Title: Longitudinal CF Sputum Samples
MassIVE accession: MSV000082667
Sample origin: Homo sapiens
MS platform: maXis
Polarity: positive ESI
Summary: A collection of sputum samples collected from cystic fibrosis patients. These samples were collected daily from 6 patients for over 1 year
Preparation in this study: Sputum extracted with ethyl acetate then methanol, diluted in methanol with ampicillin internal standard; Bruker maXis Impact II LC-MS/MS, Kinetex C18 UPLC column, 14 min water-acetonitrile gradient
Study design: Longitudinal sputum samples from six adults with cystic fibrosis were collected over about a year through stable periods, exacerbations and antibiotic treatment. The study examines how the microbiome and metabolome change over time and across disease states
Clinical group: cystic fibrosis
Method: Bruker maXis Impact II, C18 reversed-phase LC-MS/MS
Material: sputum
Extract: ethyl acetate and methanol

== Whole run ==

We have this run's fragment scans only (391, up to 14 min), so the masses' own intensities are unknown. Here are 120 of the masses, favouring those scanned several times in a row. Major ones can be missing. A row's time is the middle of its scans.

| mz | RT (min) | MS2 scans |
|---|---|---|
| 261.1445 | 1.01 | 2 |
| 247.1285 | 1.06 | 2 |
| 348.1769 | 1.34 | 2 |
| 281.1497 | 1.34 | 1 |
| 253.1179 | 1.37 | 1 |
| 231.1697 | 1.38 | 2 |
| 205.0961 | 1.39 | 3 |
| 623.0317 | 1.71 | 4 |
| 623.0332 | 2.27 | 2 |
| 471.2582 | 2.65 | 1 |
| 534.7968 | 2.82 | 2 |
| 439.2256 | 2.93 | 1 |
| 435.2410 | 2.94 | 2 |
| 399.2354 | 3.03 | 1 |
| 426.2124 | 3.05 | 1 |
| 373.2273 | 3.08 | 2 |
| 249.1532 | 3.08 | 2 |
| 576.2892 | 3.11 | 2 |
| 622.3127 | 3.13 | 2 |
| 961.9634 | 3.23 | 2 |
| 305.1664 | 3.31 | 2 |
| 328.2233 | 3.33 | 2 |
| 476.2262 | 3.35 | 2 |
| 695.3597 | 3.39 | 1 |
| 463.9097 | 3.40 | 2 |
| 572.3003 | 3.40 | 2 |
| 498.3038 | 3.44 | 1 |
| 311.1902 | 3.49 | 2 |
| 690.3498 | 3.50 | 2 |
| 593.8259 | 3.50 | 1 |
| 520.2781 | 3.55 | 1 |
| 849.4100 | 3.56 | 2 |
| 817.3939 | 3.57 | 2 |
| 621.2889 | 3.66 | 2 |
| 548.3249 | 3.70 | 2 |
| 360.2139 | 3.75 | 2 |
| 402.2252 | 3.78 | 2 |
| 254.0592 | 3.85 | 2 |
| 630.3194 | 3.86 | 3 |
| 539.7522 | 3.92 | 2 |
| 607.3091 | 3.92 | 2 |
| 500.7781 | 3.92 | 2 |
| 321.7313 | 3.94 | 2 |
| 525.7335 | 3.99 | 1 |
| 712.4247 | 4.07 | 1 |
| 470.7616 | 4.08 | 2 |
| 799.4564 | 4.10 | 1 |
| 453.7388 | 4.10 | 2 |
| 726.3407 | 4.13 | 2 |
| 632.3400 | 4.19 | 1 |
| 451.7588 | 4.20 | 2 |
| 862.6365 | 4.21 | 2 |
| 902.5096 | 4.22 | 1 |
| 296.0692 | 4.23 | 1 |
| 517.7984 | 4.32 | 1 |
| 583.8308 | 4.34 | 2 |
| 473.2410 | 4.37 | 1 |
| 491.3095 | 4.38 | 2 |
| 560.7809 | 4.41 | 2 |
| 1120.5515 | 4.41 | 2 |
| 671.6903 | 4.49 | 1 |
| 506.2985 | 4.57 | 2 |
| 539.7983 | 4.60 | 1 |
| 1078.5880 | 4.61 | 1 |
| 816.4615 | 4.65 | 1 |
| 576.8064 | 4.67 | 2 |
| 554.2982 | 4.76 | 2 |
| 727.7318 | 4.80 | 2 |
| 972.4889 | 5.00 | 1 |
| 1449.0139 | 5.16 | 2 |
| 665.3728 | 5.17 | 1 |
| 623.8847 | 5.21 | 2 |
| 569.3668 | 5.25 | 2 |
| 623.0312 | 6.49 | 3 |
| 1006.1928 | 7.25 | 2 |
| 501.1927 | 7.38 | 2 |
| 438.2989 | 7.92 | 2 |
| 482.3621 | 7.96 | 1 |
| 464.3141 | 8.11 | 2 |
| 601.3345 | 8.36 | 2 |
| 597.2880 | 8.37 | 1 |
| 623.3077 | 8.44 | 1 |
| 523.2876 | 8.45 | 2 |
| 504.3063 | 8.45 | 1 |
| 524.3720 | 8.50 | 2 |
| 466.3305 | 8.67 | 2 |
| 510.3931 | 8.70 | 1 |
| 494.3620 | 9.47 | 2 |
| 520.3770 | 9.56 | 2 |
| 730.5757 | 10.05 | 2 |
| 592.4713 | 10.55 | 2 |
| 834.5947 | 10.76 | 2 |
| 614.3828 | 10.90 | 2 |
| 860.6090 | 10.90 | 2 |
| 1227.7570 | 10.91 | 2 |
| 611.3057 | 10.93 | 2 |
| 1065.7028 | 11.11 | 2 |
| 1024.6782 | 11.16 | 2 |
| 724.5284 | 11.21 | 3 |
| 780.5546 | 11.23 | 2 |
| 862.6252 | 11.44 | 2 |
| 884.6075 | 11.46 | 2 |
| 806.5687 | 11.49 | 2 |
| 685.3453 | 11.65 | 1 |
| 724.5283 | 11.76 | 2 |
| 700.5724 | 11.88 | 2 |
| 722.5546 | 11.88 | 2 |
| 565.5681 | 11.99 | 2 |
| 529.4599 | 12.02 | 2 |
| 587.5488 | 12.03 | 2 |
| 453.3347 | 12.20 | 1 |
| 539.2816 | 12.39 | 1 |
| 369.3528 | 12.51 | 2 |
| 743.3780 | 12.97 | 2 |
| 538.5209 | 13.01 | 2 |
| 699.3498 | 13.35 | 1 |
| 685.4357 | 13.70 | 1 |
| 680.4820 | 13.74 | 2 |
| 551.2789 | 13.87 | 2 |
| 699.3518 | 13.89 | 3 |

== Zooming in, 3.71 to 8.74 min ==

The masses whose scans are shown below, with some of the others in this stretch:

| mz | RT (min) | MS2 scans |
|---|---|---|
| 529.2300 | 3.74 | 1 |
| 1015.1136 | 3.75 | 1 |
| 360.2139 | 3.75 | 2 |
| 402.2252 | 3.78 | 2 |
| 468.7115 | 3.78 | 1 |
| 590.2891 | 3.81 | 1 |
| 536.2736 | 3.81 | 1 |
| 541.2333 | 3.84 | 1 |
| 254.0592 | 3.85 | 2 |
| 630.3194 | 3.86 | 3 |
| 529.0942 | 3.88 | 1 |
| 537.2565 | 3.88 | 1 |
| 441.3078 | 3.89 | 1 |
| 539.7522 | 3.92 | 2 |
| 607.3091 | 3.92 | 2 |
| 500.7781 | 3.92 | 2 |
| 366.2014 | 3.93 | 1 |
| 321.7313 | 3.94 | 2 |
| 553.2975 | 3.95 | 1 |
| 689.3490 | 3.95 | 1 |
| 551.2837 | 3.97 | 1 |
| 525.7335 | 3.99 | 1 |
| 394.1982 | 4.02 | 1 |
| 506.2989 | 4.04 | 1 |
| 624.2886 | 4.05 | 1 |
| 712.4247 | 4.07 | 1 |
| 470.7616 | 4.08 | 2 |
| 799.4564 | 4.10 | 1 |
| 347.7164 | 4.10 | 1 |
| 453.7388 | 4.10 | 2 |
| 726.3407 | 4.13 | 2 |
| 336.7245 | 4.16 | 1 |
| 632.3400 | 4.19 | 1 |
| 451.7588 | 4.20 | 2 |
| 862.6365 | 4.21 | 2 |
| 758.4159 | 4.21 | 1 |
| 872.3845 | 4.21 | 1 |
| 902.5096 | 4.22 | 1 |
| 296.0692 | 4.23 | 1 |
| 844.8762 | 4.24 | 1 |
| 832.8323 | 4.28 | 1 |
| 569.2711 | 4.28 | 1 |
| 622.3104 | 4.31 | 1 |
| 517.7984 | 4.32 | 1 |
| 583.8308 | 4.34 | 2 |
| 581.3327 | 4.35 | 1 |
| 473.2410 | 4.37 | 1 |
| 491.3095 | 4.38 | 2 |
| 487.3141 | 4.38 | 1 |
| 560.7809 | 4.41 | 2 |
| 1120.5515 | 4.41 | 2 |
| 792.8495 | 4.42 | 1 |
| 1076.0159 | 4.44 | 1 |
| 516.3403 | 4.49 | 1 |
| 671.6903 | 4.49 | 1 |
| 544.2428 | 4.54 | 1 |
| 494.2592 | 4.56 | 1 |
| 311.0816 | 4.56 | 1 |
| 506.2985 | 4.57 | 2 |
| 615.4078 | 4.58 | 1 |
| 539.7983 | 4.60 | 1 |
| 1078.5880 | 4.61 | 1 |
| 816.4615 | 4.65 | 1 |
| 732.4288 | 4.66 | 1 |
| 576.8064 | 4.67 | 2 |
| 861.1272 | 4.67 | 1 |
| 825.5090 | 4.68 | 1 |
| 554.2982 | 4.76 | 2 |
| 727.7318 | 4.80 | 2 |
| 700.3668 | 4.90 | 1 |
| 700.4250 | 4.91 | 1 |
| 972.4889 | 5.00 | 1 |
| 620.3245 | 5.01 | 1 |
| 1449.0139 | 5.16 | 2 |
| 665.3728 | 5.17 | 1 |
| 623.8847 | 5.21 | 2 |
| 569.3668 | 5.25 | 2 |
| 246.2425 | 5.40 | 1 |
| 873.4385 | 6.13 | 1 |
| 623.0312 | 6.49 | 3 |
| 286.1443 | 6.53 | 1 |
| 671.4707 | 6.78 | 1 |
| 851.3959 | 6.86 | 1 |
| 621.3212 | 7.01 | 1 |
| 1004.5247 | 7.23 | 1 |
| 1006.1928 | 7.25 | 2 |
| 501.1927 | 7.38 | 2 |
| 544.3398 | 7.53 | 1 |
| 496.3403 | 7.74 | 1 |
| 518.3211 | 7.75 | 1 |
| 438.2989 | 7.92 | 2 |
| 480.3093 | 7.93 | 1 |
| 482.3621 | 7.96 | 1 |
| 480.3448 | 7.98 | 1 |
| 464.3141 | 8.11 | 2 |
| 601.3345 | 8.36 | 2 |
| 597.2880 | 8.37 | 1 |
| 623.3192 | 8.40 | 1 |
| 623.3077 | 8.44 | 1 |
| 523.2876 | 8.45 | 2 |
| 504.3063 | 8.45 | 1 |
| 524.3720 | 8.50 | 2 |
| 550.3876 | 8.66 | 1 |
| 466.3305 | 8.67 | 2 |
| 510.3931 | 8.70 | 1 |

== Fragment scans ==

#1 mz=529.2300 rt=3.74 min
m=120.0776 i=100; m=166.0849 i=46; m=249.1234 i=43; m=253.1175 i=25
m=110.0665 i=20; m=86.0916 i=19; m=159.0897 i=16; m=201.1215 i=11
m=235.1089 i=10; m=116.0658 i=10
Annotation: Likely formula C26H32N4O8 ([M+H]+, ion C26H33N4O8+).
Peak formulas, by exact mass: 253.1175: C12H17N2O4+; 249.1234: C13H17N2O3+; 235.1089: C12H15N2O3+; 166.0849: C7H10N4O+•

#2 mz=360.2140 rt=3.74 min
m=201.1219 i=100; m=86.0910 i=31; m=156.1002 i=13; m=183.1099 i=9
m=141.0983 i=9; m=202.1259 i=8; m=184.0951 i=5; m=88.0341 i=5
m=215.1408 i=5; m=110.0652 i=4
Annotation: Tentative composition C16H30N3O6+. A better scan would help confirm this.

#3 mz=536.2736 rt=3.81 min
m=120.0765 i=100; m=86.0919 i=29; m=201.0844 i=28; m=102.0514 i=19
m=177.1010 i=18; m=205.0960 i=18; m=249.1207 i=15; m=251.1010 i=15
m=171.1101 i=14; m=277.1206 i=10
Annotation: Likely formula C25H37N5O8 ([M+H]+, ion C25H38N5O8+).
Peak formulas, by exact mass: 205.0960: C11H13N2O2+; 201.0844: C6H11N5O3+•; 120.0765: C3H10N3O2+

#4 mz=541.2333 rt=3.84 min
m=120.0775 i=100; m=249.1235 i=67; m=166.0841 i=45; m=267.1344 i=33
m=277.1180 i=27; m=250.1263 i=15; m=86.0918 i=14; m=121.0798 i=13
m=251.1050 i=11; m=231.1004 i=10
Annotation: Likely formula C24H36N4O8S ([M+H]+, ion C24H37N4O8S+). A better scan would help confirm this.
Peak formulas, by exact mass: 277.1180: C14H17N2O4+; 267.1344: C13H19N2O4+; 249.1235: C13H17N2O3+; 231.1004: C14H15O3+; 120.0775: C3H10N3O2+
Possible structures for C24H36N4O8S [M+H]+ (probability): CSCCC(NC(=O)C(CC(C)C)NC(=O)C(Cc1ccc(O)cc1)NC(=O)C(N)CC(=O)O)C(=O)O (in silico) 7%; CCC(C)C(NC(=O)C(Cc1ccc(O)cc1)NC(=O)C(N)CC(=O)O)C(=O)NC(CCSC)C(=O)O (in silico) 6%; other 87%

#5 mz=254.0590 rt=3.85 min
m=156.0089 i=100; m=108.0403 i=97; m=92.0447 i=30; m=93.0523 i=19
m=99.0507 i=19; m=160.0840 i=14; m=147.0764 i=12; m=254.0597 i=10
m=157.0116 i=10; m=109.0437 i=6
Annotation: Likely formula C10H11N3O3S ([M+H]+, ion C10H12N3O3S+).

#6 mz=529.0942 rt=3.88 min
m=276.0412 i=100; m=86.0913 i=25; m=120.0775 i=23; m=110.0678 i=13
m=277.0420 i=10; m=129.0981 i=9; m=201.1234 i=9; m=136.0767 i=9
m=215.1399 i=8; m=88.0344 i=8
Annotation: Comes out with scan 5, and together they fit one molecule, C10H11N3O3S, as [M+H]+ there and [2M+Na]+ here. The ion is then C20H22N6NaO6S2+.
Peak formulas, by exact mass: 201.1234: C9H17N2O3+

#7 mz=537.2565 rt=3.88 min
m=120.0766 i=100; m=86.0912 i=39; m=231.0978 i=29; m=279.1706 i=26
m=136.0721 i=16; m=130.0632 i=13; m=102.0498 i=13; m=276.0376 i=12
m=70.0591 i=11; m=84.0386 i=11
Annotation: Likely formula C25H36N4O9 ([M+H]+, ion C25H37N4O9+).
Peak formulas, by exact mass: 279.1706: C15H23N2O3+; 276.0376: C12H8N2O6+•; 231.0978: C9H15N2O5+; 136.0721: C3H10N3O3+; 120.0766: C3H10N3O2+
Possible structures for C25H36N4O9 [M+H]+ (probability): CCC(C)C(NC(=O)C(Cc1ccccc1)NC(=O)C(CCC(=O)O)NC(=O)C(N)CCC(=O)O)C(=O)O (in silico) 8%; CC(C)CC(NC(=O)C(Cc1ccccc1)NC(=O)C(CCC(=O)O)NC(=O)C(N)CCC(=O)O)C(=O)O (in silico) 7%; other 85%

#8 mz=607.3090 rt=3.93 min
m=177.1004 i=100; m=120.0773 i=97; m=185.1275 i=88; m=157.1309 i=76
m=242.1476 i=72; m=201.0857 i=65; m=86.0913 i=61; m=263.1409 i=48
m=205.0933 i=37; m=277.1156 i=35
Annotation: Likely formula C28H42N6O9 ([M+H]+, ion C28H43N6O9+).
Peak formulas, by exact mass: 263.1409: C17H17N3+•; 242.1476: C9H18N6O2+•; 205.0933: C6H13N4O4+; 185.1275: C9H17N2O2+; 120.0773: C3H10N3O2+
Possible structures for C28H42N6O9 [M+H]+ (probability): CC(C)CC(NC(=O)C(C)N)C(=O)NCC(=O)NC(Cc1ccccc1)C(=O)NC(CCC(=O)O)C(=O)NC(C)C(=O)O (in silico) 11%; other 89%

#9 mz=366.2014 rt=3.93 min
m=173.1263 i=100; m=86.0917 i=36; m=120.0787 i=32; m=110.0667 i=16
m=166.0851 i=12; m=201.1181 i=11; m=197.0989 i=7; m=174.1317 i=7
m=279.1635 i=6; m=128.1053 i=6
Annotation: Tentative composition C18H28N3O5+. A better scan would help confirm this. Much of the strong signal is not assigned to this ion.

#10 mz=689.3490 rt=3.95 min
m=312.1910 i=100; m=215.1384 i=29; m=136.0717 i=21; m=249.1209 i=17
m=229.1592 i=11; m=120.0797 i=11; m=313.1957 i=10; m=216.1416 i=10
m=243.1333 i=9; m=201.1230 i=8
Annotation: Likely formula C33H48N6O10 ([M+H]+, ion C33H49N6O10+). A better scan would help confirm this.
Peak formulas, by exact mass: 312.1910: C15H26N3O4+; 243.1333: C11H19N2O4+; 229.1592: C16H21O+; 215.1384: C10H19N2O3+; 201.1230: C9H17N2O3+; 136.0717: C3H10N3O3+; 120.0797: C8H10N+
Possible structures for C33H48N6O10 [M+H]+ (probability): CC(C)C(NC(=O)C1CCCN1C(=O)C1CCCN1C(=O)C(NC(=O)C(Cc1ccccc1)NC(=O)C(N)CCC(=O)O)C(C)O)C(=O)O (in silico) 17%; other 83%

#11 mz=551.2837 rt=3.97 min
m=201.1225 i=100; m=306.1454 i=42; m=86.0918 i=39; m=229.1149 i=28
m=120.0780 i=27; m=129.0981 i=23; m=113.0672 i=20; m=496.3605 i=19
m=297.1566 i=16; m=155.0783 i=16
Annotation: Likely formula C25H38N6O8 ([M+H]+, ion C25H39N6O8+). A better scan would help confirm this.
Peak formulas, by exact mass: 306.1454: C15H20N3O4+; 297.1566: C13H21N4O4+; 229.1149: C5H17N4O6+; 201.1225: C9H17N2O3+

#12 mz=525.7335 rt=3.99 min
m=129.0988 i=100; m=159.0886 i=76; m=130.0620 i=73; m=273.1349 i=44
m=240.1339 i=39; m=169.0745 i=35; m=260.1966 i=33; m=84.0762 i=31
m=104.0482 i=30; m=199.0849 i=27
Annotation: Not annotated.

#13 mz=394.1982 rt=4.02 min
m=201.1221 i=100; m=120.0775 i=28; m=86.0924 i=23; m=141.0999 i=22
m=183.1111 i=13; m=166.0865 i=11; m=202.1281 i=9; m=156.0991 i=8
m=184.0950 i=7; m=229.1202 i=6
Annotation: Likely formula C19H27N3O6 ([M+H]+, ion C19H28N3O6+). A better scan would help confirm this.
Peak formulas, by exact mass: 201.1221: C9H17N2O3+; 166.0865: C9H12NO2+; 120.0775: C3H10N3O2+
Possible structures for C19H27N3O6 [M+H]+ (probability): Asp-Leu-Phe, CC(C)CC(NC(=O)C(N)CC(=O)O)C(=O)NC(Cc1ccccc1)C(=O)O 14%; Leu-Asp-Phe, CC(C)CC(N)C(=O)NC(CC(=O)O)C(=O)NC(Cc1ccccc1)C(=O)O 6%; Asp-Ile-Phe, CCC(C)C(NC(=O)C(N)CC(=O)O)C(=O)NC(Cc1ccccc1)C(=O)O 4%; Glu-Phe-Val, CC(C)C(NC(=O)C(Cc1ccccc1)NC(=O)C(N)CCC(=O)O)C(=O)O 3%; Glu-Val-Phe, CC(C)C(NC(=O)C(N)CCC(=O)O)C(=O)NC(Cc1ccccc1)C(=O)O 3%; other 70%

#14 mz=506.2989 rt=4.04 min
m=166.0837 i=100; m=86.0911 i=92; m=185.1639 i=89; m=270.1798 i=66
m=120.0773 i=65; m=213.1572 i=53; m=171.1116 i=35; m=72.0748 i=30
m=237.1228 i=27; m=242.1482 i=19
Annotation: Likely formula C25H39N5O6 ([M+H]+, ion C25H40N5O6+). Likely class: Polypeptides.
Peak formulas, by exact mass: 270.1798: C13H24N3O3+; 242.1482: C11H20N3O3+; 237.1228: C12H17N2O3+; 185.1639: C10H21N2O+; 120.0773: C3H10N3O2+

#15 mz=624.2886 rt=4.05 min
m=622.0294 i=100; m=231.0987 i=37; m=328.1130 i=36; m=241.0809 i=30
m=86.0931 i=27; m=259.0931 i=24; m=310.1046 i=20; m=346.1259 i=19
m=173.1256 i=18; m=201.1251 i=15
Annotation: Likely formula C28H41N5O11 ([M+H]+, ion C28H42N5O11+).
Peak formulas, by exact mass: 259.0931: C10H15N2O6+; 241.0809: C10H13N2O5+; 231.0987: C9H15N2O5+; 201.1251: C12H15N3+•

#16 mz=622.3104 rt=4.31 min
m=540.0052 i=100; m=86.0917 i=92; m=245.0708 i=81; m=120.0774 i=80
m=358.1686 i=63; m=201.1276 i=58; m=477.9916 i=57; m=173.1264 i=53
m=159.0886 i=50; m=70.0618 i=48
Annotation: Composition C29H44N5O10+; not identified further. A better scan would help confirm this.

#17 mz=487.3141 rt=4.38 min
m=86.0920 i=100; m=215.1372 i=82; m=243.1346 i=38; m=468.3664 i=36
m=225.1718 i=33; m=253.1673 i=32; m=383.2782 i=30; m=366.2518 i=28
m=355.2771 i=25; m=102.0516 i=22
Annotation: Likely formula C23H42N4O7 ([M+H]+, ion C23H43N4O7+).

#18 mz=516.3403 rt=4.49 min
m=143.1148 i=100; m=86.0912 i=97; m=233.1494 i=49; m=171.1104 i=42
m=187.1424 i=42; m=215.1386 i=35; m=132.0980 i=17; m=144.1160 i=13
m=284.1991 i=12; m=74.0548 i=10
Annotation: Composition C24H46N5O7+; not identified further. A better scan would help confirm this.

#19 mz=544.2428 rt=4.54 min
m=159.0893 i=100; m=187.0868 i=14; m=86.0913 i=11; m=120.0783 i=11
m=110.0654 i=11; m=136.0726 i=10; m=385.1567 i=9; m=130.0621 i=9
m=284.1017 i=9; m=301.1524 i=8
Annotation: Tentative composition C26H34N5O8+.
Peak formulas, by exact mass: 385.1567: C24H21N2O3+; 284.1017: C15H14N3O3+; 187.0868: C11H11N2O+

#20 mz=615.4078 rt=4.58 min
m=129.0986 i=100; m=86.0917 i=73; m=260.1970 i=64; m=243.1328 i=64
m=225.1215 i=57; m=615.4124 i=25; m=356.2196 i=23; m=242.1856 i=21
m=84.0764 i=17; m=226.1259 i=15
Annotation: Likely formula C29H54N6O8 ([M+H]+, ion C29H55N6O8+). Likely class: Carboxylic acids and derivatives.
Peak formulas, by exact mass: 615.4124: C29H55N6O8+ precursor; 260.1970: C12H26N3O3+; 243.1328: C11H19N2O4+; 242.1856: C12H24N3O2+

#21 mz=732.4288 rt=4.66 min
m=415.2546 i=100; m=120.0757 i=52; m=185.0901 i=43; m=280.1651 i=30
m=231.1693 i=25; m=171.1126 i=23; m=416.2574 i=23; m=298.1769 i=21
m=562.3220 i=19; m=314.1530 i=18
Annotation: Likely formula C36H57N7O9 ([M+H]+, ion C36H58N7O9+).
Peak formulas, by exact mass: 415.2546: C19H35N4O6+; 314.1530: C22H20NO+; 280.1651: C14H22N3O3+; 231.1693: C11H23N2O3+; 185.0901: C6H11N5O2+•; 171.1126: C8H15N2O2+

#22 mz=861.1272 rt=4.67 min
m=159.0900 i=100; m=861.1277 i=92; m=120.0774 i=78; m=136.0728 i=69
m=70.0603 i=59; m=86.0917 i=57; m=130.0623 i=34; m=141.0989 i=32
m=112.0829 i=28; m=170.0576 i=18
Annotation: No confident match or formula.

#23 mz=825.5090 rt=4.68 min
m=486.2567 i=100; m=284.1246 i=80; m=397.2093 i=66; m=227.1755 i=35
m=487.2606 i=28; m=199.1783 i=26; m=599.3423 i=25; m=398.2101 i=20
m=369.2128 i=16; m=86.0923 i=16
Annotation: Tentative composition C39H69N8O11+.
Peak formulas, by exact mass: 227.1755: C12H23N2O2+

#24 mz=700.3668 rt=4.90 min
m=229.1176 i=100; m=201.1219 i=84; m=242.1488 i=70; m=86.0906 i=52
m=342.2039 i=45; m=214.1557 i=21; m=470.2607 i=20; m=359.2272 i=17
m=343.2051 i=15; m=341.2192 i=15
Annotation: No confident match or formula.

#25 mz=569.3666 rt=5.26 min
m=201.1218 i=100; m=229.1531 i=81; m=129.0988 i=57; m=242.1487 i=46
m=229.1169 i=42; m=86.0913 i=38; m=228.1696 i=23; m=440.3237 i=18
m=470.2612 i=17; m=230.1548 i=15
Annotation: Likely formula C27H48N6O7 ([M+H]+, ion C27H49N6O7+).
Peak formulas, by exact mass: 470.2612: C21H36N5O7+; 440.3237: C22H42N5O4+; 242.1487: C11H20N3O3+; 228.1696: C11H22N3O2+

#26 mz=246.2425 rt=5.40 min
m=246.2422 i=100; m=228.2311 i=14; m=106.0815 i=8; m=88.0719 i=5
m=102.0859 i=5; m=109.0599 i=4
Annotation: Composition C14H32NO2+; not identified further. A better scan would help confirm this.

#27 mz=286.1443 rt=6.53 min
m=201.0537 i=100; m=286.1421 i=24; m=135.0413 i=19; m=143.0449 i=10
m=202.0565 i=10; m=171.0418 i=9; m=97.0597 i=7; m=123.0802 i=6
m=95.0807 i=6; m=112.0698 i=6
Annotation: Tentative composition C17H20NO3+. This spectrum alone may not be enough to confirm it.
Peak formulas, by exact mass: 286.1421: C17H20NO3+ precursor; 201.0537: C12H9O3+; 123.0802: C8H11O+

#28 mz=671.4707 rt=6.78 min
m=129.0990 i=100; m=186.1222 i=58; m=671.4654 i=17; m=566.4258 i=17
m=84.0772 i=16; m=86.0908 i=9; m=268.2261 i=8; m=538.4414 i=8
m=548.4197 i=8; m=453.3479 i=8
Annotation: Likely formula C33H62N6O8 ([M+H]+, ion C33H63N6O8+).

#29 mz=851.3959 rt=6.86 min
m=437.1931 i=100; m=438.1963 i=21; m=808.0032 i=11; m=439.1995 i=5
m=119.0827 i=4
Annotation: Tentative composition C48H60NaO12+.

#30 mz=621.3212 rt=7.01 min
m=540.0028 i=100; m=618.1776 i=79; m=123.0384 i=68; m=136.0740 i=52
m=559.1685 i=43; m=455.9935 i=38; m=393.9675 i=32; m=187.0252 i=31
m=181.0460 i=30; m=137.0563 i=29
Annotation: Tentative composition C29H45N6O9+. A better scan would help confirm this. Much of the strong signal is not assigned to this ion.

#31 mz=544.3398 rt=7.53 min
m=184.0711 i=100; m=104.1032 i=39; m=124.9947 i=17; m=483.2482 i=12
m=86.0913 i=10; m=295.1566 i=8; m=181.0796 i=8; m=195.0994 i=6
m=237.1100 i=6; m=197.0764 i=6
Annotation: Composition C28H51NO7P+; not identified further. A better scan would help confirm this.

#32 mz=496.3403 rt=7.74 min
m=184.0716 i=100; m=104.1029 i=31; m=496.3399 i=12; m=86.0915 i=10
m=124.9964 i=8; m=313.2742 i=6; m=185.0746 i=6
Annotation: Tentative composition C24H51NO7P+. A better scan would help confirm this.

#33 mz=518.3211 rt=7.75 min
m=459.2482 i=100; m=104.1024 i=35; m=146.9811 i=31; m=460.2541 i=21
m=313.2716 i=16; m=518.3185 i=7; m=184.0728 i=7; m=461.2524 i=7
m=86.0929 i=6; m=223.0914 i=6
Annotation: Tentatively the lipid LPC 16:0 (C24H50NO7P, [M+Na]+).
Peak formulas, by exact mass: 518.3185: C24H50NNaO7P+ precursor; 459.2482: C21H41NaO7P+; 313.2716: C19H37O3+; 146.9811: C2H5NaO4P+

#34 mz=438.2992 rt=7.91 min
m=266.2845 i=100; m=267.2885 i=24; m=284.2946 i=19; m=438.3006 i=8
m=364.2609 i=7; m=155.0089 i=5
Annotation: Tentative composition C21H45NO6P+. This ion alone may not settle the call.
Peak formulas, by exact mass: 438.3006: C21H45NO6P+ precursor; 364.2609: C18H39NO4P+; 284.2946: C18H38NO+; 266.2845: C18H36N+

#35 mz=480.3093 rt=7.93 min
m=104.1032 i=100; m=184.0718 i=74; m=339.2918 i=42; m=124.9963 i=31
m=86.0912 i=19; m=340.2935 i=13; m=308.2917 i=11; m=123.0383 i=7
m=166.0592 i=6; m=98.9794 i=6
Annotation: Composition C23H47NO7P+; not identified further. A better scan would help confirm this.

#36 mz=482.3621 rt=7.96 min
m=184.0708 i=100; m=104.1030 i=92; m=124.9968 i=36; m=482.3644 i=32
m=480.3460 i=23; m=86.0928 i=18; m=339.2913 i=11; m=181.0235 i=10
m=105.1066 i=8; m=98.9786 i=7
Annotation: Composition C24H53NO6P+; not identified further. A better scan would help confirm this. Much of the strong signal is not assigned to this ion.

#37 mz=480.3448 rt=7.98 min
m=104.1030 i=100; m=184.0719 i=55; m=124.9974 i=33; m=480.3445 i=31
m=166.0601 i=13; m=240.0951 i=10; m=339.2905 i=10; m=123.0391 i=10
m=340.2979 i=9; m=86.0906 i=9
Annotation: Composition C24H51NO6P+; not identified further. A better scan would help confirm this. Much of the strong signal is not assigned to this ion.

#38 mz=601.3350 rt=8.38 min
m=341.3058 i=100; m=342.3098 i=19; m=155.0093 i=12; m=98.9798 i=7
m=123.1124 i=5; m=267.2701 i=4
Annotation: Tentatively the lipid LPI 18:0 (C27H53O12P, [M+H]+). This ion alone may not settle the call.
Peak formulas, by exact mass: 341.3058: C21H41O3+; 155.0093: C3H8O5P+

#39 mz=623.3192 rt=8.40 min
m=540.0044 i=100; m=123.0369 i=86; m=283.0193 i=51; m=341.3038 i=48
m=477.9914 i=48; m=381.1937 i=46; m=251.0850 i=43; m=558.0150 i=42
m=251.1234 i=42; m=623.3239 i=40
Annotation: Elutes with scan 38, and the two masses fit one molecule, C27H53O12P, as [M+H]+ there and [M+Na]+ here. That would make the ion C27H53NaO12P+.

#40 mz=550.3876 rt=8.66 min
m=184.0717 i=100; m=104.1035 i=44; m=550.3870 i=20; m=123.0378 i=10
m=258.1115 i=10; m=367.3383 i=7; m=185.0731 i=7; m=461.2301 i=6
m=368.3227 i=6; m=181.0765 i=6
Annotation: Composition C28H57NO7P+; not identified further. A better scan would help confirm this.

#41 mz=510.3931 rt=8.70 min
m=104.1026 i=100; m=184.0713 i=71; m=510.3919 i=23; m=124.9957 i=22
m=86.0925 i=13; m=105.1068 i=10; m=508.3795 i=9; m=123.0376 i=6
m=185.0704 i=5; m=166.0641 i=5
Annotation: Composition C26H57NO6P+; not identified further. A better scan would help confirm this.

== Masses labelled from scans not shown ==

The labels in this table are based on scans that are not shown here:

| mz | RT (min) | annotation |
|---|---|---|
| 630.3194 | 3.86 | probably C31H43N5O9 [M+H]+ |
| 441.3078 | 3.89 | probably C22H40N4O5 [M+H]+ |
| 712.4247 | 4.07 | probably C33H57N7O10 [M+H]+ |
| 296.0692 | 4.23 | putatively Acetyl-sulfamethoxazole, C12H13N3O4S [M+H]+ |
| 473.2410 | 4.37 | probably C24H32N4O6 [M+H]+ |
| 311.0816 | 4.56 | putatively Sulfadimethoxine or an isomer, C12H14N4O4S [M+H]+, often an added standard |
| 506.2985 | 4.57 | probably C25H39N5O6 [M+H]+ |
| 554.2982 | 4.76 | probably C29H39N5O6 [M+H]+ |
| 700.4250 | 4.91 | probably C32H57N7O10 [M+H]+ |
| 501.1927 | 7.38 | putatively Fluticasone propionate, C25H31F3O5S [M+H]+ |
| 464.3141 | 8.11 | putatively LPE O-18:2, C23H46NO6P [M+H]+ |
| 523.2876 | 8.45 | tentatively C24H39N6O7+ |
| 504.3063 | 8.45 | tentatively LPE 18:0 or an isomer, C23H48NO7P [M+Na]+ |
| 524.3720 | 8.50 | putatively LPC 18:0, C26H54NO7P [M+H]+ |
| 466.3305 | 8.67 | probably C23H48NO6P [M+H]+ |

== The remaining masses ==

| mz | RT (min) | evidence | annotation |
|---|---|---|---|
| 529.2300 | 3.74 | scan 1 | probably C26H32N4O8 [M+H]+ |
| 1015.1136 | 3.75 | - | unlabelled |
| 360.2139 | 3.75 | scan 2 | tentatively C16H30N3O6+ |
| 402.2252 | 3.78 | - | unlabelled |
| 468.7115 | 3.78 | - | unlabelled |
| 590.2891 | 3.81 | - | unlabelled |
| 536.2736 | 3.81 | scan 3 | probably C25H37N5O8 [M+H]+ |
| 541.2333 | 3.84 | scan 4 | probably C24H36N4O8S [M+H]+ |
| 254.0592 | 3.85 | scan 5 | probably C10H11N3O3S [M+H]+ |
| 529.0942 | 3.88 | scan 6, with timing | probably [2M+Na]+ of the molecule that gives 254.0592 (C10H11N3O3S) |
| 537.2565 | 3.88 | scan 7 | probably C25H36N4O9 [M+H]+ |
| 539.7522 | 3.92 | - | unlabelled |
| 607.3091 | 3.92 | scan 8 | probably C28H42N6O9 [M+H]+ |
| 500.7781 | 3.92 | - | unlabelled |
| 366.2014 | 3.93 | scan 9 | tentatively C18H28N3O5+ (the spectrum may be mixed) |
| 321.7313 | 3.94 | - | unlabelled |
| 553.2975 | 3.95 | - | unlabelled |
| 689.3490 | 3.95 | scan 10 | probably C33H48N6O10 [M+H]+ |
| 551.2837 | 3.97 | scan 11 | probably C25H38N6O8 [M+H]+ |
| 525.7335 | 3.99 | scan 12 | unlabelled |
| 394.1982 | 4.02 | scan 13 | probably C19H27N3O6 [M+H]+ |
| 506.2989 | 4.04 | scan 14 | probably C25H39N5O6 [M+H]+ |
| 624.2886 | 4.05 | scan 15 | probably C28H41N5O11 [M+H]+ |
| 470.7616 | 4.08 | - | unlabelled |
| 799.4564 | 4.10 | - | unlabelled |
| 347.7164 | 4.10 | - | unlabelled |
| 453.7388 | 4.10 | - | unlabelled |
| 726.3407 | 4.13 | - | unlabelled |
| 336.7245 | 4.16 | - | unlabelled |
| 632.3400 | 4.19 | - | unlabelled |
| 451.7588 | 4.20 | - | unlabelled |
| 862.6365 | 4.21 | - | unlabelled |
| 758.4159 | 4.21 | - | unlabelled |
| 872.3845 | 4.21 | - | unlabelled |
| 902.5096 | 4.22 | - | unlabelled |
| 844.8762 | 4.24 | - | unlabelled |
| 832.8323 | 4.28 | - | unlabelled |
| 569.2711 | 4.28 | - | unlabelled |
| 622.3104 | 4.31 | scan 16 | probably C29H44N5O10+ |
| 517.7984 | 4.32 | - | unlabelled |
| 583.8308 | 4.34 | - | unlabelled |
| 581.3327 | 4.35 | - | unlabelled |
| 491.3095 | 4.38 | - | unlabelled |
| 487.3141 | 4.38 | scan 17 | probably C23H42N4O7 [M+H]+ |
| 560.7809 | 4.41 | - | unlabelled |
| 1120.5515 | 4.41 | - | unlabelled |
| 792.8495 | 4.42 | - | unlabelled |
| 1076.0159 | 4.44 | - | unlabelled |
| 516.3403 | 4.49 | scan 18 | probably C24H46N5O7+ |
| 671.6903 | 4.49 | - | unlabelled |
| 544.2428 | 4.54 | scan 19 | tentatively C26H34N5O8+ |
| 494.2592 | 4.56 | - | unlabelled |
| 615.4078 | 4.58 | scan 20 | probably C29H54N6O8 [M+H]+ |
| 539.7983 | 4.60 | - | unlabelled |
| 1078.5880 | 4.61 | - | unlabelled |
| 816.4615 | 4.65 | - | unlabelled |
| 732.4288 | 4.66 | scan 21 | probably C36H57N7O9 [M+H]+ |
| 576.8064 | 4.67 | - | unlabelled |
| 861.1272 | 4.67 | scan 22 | unlabelled |
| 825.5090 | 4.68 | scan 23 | tentatively C39H69N8O11+ |
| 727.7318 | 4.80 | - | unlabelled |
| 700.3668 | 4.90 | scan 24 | unlabelled |
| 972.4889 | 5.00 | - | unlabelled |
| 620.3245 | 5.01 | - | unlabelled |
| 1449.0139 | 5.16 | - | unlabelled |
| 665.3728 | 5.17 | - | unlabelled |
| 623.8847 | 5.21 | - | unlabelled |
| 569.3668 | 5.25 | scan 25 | probably C27H48N6O7 [M+H]+ |
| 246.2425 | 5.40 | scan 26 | probably C14H32NO2+ |
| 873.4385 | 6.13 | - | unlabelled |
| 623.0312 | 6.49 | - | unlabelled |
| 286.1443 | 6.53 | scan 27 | tentatively C17H20NO3+ |
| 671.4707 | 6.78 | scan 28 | probably C33H62N6O8 [M+H]+ |
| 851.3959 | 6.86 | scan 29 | tentatively C48H60NaO12+ |
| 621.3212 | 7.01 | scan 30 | tentatively C29H45N6O9+ (the spectrum may be mixed) |
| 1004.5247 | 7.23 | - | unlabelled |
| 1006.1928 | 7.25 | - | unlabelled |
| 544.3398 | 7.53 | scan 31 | probably C28H51NO7P+ |
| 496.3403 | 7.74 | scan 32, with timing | probably [M+H]+ of the molecule that gives 518.3211 (tentatively LPC 16:0) |
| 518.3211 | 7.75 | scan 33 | tentatively LPC 16:0, C24H50NO7P [M+Na]+ |
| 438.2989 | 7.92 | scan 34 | tentatively C21H45NO6P+ |
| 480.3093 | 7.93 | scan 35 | probably C23H47NO7P+ |
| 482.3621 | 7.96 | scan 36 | probably C24H53NO6P+ (the spectrum may be mixed) |
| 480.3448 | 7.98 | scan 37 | probably C24H51NO6P+ (the spectrum may be mixed) |
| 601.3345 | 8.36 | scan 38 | tentatively LPI 18:0, C27H53O12P [M+H]+ |
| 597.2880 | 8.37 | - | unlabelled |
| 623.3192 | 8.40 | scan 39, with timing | probably [M+Na]+ of the molecule that gives 601.3345 (tentatively LPI 18:0) |
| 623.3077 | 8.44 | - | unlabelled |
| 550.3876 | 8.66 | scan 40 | probably C28H57NO7P+ |
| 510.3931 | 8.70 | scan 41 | probably C26H57NO6P+ |

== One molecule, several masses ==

- At 3.85 min, 2 masses probably come from one molecule, C10H11N3O3S: 254.0592 [M+H]+ and 529.0942 [2M+Na]+.
- At 7.75 min, 2 masses probably come from one molecule, tentatively LPC 16:0 (C24H50NO7P): 518.3211 [M+Na]+ and 496.3403 [M+H]+.
- At 8.36 min, 2 masses probably come from one molecule, tentatively LPI 18:0 (C27H53O12P): 601.3345 [M+H]+ and 623.3192 [M+Na]+.